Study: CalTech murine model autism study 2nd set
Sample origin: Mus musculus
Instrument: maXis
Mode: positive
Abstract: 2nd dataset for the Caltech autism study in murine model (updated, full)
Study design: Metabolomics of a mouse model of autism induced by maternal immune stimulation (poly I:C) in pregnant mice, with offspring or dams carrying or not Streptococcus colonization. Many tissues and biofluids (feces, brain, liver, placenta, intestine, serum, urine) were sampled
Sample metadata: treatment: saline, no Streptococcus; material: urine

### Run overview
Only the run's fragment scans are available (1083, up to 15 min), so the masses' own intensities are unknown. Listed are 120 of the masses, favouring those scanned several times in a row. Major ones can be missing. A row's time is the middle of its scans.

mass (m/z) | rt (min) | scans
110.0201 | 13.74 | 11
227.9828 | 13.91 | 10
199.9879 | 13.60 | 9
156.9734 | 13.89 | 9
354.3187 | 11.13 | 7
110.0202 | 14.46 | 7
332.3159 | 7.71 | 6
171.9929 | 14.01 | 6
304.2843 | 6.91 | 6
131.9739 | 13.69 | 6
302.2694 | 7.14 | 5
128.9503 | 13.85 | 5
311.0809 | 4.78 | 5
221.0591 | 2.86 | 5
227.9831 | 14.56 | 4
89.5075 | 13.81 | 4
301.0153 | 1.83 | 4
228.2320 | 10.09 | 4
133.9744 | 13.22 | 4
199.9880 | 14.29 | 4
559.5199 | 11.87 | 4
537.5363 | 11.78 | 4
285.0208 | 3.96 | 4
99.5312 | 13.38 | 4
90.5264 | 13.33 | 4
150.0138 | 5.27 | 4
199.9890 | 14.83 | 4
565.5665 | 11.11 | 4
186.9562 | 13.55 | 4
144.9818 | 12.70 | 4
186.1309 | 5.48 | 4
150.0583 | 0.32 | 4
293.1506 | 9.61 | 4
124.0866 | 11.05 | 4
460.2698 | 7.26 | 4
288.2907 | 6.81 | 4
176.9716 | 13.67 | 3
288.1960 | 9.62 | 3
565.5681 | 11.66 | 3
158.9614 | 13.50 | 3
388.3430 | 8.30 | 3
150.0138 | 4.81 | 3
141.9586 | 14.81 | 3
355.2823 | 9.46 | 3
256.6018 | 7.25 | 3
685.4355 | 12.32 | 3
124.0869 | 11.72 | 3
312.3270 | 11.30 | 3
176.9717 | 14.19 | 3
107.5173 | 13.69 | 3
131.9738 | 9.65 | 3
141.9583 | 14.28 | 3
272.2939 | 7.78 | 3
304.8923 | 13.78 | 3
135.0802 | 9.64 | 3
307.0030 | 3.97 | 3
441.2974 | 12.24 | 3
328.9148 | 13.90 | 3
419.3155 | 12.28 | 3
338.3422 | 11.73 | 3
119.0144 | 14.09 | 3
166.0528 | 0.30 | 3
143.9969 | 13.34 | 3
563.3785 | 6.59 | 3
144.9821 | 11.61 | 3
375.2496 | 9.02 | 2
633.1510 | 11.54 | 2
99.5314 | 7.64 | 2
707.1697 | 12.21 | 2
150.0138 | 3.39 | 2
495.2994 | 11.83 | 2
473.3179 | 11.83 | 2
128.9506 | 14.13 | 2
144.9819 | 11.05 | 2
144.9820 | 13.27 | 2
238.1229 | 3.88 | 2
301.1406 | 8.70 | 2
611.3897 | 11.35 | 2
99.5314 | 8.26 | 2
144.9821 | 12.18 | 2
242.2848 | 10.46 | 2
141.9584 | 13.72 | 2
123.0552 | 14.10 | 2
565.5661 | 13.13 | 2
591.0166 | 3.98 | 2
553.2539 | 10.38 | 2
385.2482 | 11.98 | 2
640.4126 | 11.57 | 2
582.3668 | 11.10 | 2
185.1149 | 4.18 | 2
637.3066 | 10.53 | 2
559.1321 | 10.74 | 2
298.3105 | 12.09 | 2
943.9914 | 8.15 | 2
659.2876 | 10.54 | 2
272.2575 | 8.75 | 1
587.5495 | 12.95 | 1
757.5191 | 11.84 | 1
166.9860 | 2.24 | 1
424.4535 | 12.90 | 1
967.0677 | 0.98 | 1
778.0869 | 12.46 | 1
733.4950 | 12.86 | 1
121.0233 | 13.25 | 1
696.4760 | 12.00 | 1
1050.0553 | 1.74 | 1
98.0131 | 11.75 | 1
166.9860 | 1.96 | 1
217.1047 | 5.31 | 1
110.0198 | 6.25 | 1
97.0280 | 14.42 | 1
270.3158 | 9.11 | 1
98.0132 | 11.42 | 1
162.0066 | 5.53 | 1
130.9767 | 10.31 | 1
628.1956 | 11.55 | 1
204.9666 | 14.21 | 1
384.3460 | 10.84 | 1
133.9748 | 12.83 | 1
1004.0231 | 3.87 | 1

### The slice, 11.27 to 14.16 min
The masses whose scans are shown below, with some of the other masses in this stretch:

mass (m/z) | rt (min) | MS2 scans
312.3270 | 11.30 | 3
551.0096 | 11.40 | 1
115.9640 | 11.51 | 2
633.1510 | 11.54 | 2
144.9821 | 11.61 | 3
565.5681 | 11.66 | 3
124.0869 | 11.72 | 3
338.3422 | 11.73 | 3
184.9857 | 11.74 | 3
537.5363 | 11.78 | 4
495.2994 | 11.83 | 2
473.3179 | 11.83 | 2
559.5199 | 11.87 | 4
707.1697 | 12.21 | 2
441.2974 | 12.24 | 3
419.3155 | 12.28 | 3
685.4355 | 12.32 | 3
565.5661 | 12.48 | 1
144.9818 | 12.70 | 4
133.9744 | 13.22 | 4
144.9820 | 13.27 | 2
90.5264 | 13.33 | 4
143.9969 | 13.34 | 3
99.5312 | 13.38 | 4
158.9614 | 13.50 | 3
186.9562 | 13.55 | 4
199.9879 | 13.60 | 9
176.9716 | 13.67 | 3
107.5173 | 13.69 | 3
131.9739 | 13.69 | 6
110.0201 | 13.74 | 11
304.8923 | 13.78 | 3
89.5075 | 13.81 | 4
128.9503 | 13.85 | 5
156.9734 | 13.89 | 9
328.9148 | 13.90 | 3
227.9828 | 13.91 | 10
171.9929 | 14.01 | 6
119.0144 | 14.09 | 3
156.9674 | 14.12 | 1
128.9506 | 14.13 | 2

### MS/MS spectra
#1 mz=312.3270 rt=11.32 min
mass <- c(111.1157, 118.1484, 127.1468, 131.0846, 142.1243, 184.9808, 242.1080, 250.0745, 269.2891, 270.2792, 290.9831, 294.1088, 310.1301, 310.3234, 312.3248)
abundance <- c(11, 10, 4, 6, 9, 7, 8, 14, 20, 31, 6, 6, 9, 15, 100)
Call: Tentative composition C20H42NO+. A better scan would help confirm this.

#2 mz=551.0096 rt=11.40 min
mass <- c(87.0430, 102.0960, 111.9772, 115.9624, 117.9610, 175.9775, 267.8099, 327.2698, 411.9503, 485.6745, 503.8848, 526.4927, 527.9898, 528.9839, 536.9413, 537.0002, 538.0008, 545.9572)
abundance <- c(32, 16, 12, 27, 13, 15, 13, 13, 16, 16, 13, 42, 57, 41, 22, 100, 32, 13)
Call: Not annotated.

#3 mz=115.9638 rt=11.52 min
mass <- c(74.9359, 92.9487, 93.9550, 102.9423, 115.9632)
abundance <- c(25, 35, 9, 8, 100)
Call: Reads as inorganic or metal-containing ion. Estimated probability 0.80.

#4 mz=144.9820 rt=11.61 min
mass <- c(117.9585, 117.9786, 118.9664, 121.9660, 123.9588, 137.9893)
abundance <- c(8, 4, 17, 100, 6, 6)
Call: Reads as inorganic or metal-containing ion. Estimated probability 0.80.

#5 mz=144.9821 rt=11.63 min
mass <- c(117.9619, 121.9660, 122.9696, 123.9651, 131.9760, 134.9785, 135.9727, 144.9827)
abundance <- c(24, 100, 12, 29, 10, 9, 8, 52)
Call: Reads as inorganic or metal-containing ion. Estimated probability 0.80.

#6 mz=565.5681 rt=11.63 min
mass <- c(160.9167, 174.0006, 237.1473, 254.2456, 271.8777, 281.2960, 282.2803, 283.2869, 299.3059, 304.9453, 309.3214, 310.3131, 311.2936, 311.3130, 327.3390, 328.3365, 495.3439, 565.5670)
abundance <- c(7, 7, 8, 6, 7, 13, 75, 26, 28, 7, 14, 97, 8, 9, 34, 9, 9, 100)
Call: [M+H]+ of C36H72N2O2; a weak lead is N-[2-(hexadecanoylamino)ethyl]octadecanamide, CCCCCCCCCCCCCCCCCC(=O)NCCNC(=O)CCCCCCCCCCCCCCC or something close to it. Estimated probability 0.52.
Ranked candidates for C36H72N2O2 [M+H]+: N-[2-(hexadecanoylamino)ethyl]octadecanamide, CCCCCCCCCCCCCCCCCC(=O)NCCNC(=O)CCCCCCCCCCCCCCC 40%; none of these 60%
Peaks: 565.5670 C36H73N2O2+ (precursor); 327.3390 C20H43N2O+; 311.2936 C20H39O2+; 310.3131 C20H40NO+; 299.3059 C18H39N2O+; 282.2803 C18H36NO+; 281.2960 C18H37N2+

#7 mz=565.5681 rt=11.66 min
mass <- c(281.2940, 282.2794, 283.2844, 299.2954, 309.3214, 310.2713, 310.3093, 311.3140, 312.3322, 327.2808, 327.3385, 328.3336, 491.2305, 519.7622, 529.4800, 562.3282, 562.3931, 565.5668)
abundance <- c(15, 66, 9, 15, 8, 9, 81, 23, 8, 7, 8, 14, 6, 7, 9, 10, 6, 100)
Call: Tentative composition C36H73N2O2+. Estimated probability 0.63.
Ranked candidates for C36H72N2O2 [M+H]+: N-[2-(hexadecanoylamino)ethyl]octadecanamide, CCCCCCCCCCCCCCCCCC(=O)NCCNC(=O)CCCCCCCCCCCCCCC 20%; N-[4-(hexadecanoylamino)butyl]hexadecanamide, CCCCCCCCCCCCCCCC(=O)NCCCCNC(=O)CCCCCCCCCCCCCCC 10%; none of these 70%
Peaks: 565.5668 C36H73N2O2+ (precursor); 327.3385 C20H43N2O+; 310.3093 C20H40NO+; 299.2954 C19H39O2+; 282.2794 C18H36NO+; 281.2940 C18H37N2+

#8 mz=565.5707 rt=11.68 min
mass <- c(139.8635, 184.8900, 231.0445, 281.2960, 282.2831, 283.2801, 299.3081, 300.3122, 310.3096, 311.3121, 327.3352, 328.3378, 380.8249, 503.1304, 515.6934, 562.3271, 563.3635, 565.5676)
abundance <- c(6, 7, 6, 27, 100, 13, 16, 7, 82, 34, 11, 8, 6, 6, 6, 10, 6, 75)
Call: Ion formula C36H73N2O2+; adduct and structure open. A better scan would help confirm this.

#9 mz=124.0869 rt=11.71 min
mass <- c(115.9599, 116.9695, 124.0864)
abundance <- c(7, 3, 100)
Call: Tentative composition C6H10N3+. A better scan would help confirm this.

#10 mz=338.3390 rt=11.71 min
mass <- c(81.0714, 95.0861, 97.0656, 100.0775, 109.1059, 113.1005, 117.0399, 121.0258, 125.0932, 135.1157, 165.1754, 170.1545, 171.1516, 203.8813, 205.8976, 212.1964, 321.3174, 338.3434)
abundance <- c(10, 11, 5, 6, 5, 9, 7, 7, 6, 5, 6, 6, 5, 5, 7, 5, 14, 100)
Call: Unknown.

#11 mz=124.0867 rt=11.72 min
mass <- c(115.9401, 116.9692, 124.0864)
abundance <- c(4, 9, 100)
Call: Tentative composition C6H10N3+. A better scan would help confirm this.

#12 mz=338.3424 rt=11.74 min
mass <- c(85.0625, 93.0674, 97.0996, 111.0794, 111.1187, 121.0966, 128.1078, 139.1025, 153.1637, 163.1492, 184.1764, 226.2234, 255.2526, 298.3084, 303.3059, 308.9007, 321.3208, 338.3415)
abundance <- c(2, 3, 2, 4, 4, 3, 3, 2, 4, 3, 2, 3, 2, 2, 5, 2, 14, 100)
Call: Tentative composition C22H44NO+.

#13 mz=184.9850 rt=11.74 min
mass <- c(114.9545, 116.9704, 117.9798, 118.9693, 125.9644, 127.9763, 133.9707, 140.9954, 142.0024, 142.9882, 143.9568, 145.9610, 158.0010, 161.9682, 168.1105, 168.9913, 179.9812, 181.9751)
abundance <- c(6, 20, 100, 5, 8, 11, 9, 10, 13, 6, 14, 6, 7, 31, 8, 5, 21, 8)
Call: Reads as inorganic or metal-containing ion. Estimated probability 0.80.

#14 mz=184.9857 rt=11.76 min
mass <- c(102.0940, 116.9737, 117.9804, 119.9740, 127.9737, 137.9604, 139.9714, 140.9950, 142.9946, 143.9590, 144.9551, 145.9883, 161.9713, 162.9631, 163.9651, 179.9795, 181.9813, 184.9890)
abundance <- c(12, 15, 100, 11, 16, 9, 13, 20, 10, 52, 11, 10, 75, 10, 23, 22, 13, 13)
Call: Reads as inorganic or metal-containing ion. Estimated probability 0.80.

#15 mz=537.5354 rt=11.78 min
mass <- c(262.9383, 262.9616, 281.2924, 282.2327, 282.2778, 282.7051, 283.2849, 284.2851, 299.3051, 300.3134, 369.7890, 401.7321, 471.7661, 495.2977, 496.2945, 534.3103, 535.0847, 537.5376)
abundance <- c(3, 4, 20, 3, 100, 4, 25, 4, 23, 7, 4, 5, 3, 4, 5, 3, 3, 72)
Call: Ion C34H69N2O2+, likely [M+H]+ of C34H68N2O2; structure open. A better scan would help confirm this. Estimated probability 0.73.
Ranked candidates for C34H68N2O2 [M+H]+: N-[2-(hexadecanoylamino)ethyl]hexadecanamide, CCCCCCCCCCCCCCCC(=O)NCCNC(=O)CCCCCCCCCCCCCCC 26%; 2-hexyl-N-[2-(2-hexyldecanoylamino)ethyl]decanamide, CCCCCCCCC(CCCCCC)C(=O)NCCNC(=O)C(CCCCCC)CCCCCCCC 4%; none of these 70%
Peaks: 537.5376 C34H69N2O2+ (precursor); 299.3051 C18H39N2O+; 282.2778 C18H36NO+

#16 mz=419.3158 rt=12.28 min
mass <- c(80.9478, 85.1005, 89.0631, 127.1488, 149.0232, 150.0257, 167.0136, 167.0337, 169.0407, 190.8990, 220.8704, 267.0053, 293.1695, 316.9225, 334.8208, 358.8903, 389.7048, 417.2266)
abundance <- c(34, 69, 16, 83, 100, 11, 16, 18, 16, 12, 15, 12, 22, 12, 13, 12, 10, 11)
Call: Ion formula C26H43O4+; adduct and structure open. Estimated probability 0.99. Class: Benzene and substituted derivatives.
Ranked candidates for C26H42O4 [M+H]+: Diisononyl phthalate, CC(C)CCCCCCOC(=O)c1ccccc1C(=O)OCCCCCCC(C)C 10%; bis(4,6-dimethylheptan-2-yl) benzene-1,2-dicarboxylate, CC(C)CC(C)CC(C)OC(=O)c1ccccc1C(=O)OC(C)CC(C)CC(C)C 7%; Octyl decyl phthalate, CCCCCCCCCCOC(=O)c1ccccc1C(=O)OCCCCCCCC 5%; Bis(3,5,5-trimethylhexyl) phthalate, CC(CCOC(=O)c1ccccc1C(=O)OCCC(C)CC(C)(C)C)CC(C)(C)C 5%; bis(3,4,4-trimethylhexyl) benzene-1,2-dicarboxylate, CCC(C)(C)C(C)CCOC(=O)c1ccccc1C(=O)OCCC(C)C(C)(C)CC 3%; none of these 70%
Peaks: 167.0337 C8H7O4+; 149.0232 C8H5O3+; 127.1488 C9H19+; 85.1005 C6H13+

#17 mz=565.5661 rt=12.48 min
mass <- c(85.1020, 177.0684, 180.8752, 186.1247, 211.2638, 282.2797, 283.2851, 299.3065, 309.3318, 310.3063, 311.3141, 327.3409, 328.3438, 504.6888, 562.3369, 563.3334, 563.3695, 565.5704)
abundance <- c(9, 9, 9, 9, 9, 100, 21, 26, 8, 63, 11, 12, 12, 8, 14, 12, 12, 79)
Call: Tentative composition C36H73N2O2+.

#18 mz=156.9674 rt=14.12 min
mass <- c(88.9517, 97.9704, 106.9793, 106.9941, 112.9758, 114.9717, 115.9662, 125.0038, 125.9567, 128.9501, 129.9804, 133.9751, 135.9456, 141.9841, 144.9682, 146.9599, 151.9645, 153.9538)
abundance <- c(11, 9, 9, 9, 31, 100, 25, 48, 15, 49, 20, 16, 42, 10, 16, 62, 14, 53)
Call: Reads as inorganic or metal-containing ion. A better scan would help confirm this. Estimated probability 0.70.

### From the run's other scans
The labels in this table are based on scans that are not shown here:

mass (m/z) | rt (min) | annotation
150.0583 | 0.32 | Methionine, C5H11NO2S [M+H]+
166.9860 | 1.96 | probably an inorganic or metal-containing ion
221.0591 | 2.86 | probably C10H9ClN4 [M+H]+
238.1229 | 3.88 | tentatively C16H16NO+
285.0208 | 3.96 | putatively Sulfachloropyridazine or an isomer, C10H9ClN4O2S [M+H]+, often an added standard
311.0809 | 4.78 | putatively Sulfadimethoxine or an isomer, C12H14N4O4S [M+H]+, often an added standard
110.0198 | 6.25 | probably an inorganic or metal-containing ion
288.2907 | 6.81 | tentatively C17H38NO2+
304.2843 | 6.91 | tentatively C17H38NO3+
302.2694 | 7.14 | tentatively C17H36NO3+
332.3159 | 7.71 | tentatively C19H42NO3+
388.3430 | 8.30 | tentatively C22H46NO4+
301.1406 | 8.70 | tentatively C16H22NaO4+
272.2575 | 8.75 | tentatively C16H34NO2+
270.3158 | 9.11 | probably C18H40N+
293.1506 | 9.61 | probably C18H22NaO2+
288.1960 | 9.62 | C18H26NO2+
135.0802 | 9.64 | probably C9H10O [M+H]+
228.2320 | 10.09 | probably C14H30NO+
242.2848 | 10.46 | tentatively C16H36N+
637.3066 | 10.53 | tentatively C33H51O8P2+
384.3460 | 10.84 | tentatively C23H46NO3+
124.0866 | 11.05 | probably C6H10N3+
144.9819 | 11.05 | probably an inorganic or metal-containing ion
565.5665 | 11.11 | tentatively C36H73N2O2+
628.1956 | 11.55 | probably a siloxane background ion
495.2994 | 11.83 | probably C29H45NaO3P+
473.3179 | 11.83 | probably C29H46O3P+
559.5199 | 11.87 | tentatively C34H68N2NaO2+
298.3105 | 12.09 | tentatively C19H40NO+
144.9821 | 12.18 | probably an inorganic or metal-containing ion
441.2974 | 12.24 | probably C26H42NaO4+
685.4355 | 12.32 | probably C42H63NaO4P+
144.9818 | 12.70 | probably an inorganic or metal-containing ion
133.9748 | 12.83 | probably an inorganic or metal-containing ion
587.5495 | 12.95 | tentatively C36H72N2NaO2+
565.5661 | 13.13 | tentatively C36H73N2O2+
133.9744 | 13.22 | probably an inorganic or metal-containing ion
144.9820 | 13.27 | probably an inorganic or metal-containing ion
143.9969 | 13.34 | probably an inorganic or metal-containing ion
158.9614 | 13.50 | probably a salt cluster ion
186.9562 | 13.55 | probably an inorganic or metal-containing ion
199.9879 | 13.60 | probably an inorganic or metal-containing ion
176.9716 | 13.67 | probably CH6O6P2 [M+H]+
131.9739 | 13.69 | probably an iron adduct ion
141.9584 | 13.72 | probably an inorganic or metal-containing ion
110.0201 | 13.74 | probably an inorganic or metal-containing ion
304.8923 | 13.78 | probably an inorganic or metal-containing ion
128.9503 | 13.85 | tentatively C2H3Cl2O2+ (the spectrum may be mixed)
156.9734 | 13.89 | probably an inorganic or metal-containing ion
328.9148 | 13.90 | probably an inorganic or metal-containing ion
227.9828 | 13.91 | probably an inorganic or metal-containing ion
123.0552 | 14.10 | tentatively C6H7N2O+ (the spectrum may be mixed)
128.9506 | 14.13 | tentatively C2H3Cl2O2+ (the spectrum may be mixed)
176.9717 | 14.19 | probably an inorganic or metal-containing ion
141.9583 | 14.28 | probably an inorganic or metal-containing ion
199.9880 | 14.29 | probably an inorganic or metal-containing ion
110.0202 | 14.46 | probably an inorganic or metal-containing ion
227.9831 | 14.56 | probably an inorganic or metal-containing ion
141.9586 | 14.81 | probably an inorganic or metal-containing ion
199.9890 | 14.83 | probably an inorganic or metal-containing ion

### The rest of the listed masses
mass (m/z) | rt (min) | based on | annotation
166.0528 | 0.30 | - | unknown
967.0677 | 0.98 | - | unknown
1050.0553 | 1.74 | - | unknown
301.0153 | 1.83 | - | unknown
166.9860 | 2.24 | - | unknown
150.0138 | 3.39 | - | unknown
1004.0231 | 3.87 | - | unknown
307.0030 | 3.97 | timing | probably [M+Na]+ of the molecule that gives 285.0208 (putatively Sulfachloropyridazine or an isomer), often an added standard
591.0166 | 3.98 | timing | probably [2M+Na]+ of the molecule that gives 285.0208 (putatively Sulfachloropyridazine or an isomer), often an added standard
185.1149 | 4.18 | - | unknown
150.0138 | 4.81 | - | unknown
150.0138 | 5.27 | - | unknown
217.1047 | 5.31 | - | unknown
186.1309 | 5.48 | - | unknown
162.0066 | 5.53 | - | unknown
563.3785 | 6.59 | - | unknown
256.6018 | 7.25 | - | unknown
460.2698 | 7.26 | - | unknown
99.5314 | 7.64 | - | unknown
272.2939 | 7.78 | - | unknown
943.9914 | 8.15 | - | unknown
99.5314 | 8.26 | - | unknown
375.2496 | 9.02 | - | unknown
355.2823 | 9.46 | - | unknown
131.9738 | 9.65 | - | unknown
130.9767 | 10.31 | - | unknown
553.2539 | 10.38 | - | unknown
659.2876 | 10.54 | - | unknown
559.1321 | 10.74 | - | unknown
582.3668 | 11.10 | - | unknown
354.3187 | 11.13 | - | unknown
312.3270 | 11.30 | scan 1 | tentatively C20H42NO+
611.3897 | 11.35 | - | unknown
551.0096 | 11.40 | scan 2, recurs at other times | unknown (perhaps background, or a peak's tail)
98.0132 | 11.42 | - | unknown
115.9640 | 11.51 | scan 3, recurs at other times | probably an inorganic or metal-containing ion (perhaps background, or a peak's tail)
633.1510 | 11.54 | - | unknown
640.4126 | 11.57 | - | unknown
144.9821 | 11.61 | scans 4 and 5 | probably an inorganic or metal-containing ion
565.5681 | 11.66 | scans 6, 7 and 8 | tentatively N-[2-(hexadecanoylamino)ethyl]octadecanamide or an isomer, C36H72N2O2 [M+H]+, usually a lab contaminant
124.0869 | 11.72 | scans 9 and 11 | tentatively C6H10N3+
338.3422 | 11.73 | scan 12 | tentatively C22H44NO+
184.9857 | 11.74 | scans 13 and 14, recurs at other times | probably an inorganic or metal-containing ion (perhaps background, or a peak's tail)
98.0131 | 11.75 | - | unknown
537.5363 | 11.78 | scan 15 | probably C34H68N2O2 [M+H]+
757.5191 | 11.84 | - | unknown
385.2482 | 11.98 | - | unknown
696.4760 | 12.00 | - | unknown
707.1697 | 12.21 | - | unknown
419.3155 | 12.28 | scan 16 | C26H43O4+
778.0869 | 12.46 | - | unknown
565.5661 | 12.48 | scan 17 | tentatively C36H73N2O2+
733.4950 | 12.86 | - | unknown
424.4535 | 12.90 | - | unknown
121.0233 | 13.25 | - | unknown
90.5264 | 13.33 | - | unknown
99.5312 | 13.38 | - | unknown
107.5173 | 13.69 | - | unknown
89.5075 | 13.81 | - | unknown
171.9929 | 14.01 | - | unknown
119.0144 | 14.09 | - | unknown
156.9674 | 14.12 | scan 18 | probably an inorganic or metal-containing ion
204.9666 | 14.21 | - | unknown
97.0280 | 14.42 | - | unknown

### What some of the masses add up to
- At 3.96 min, 3 masses probably come from one molecule, putatively Sulfachloropyridazine or an isomer (C10H9ClN4O2S), often an added standard: 285.0208 [M+H]+, 307.0030 [M+Na]+ and 591.0166 [2M+Na]+.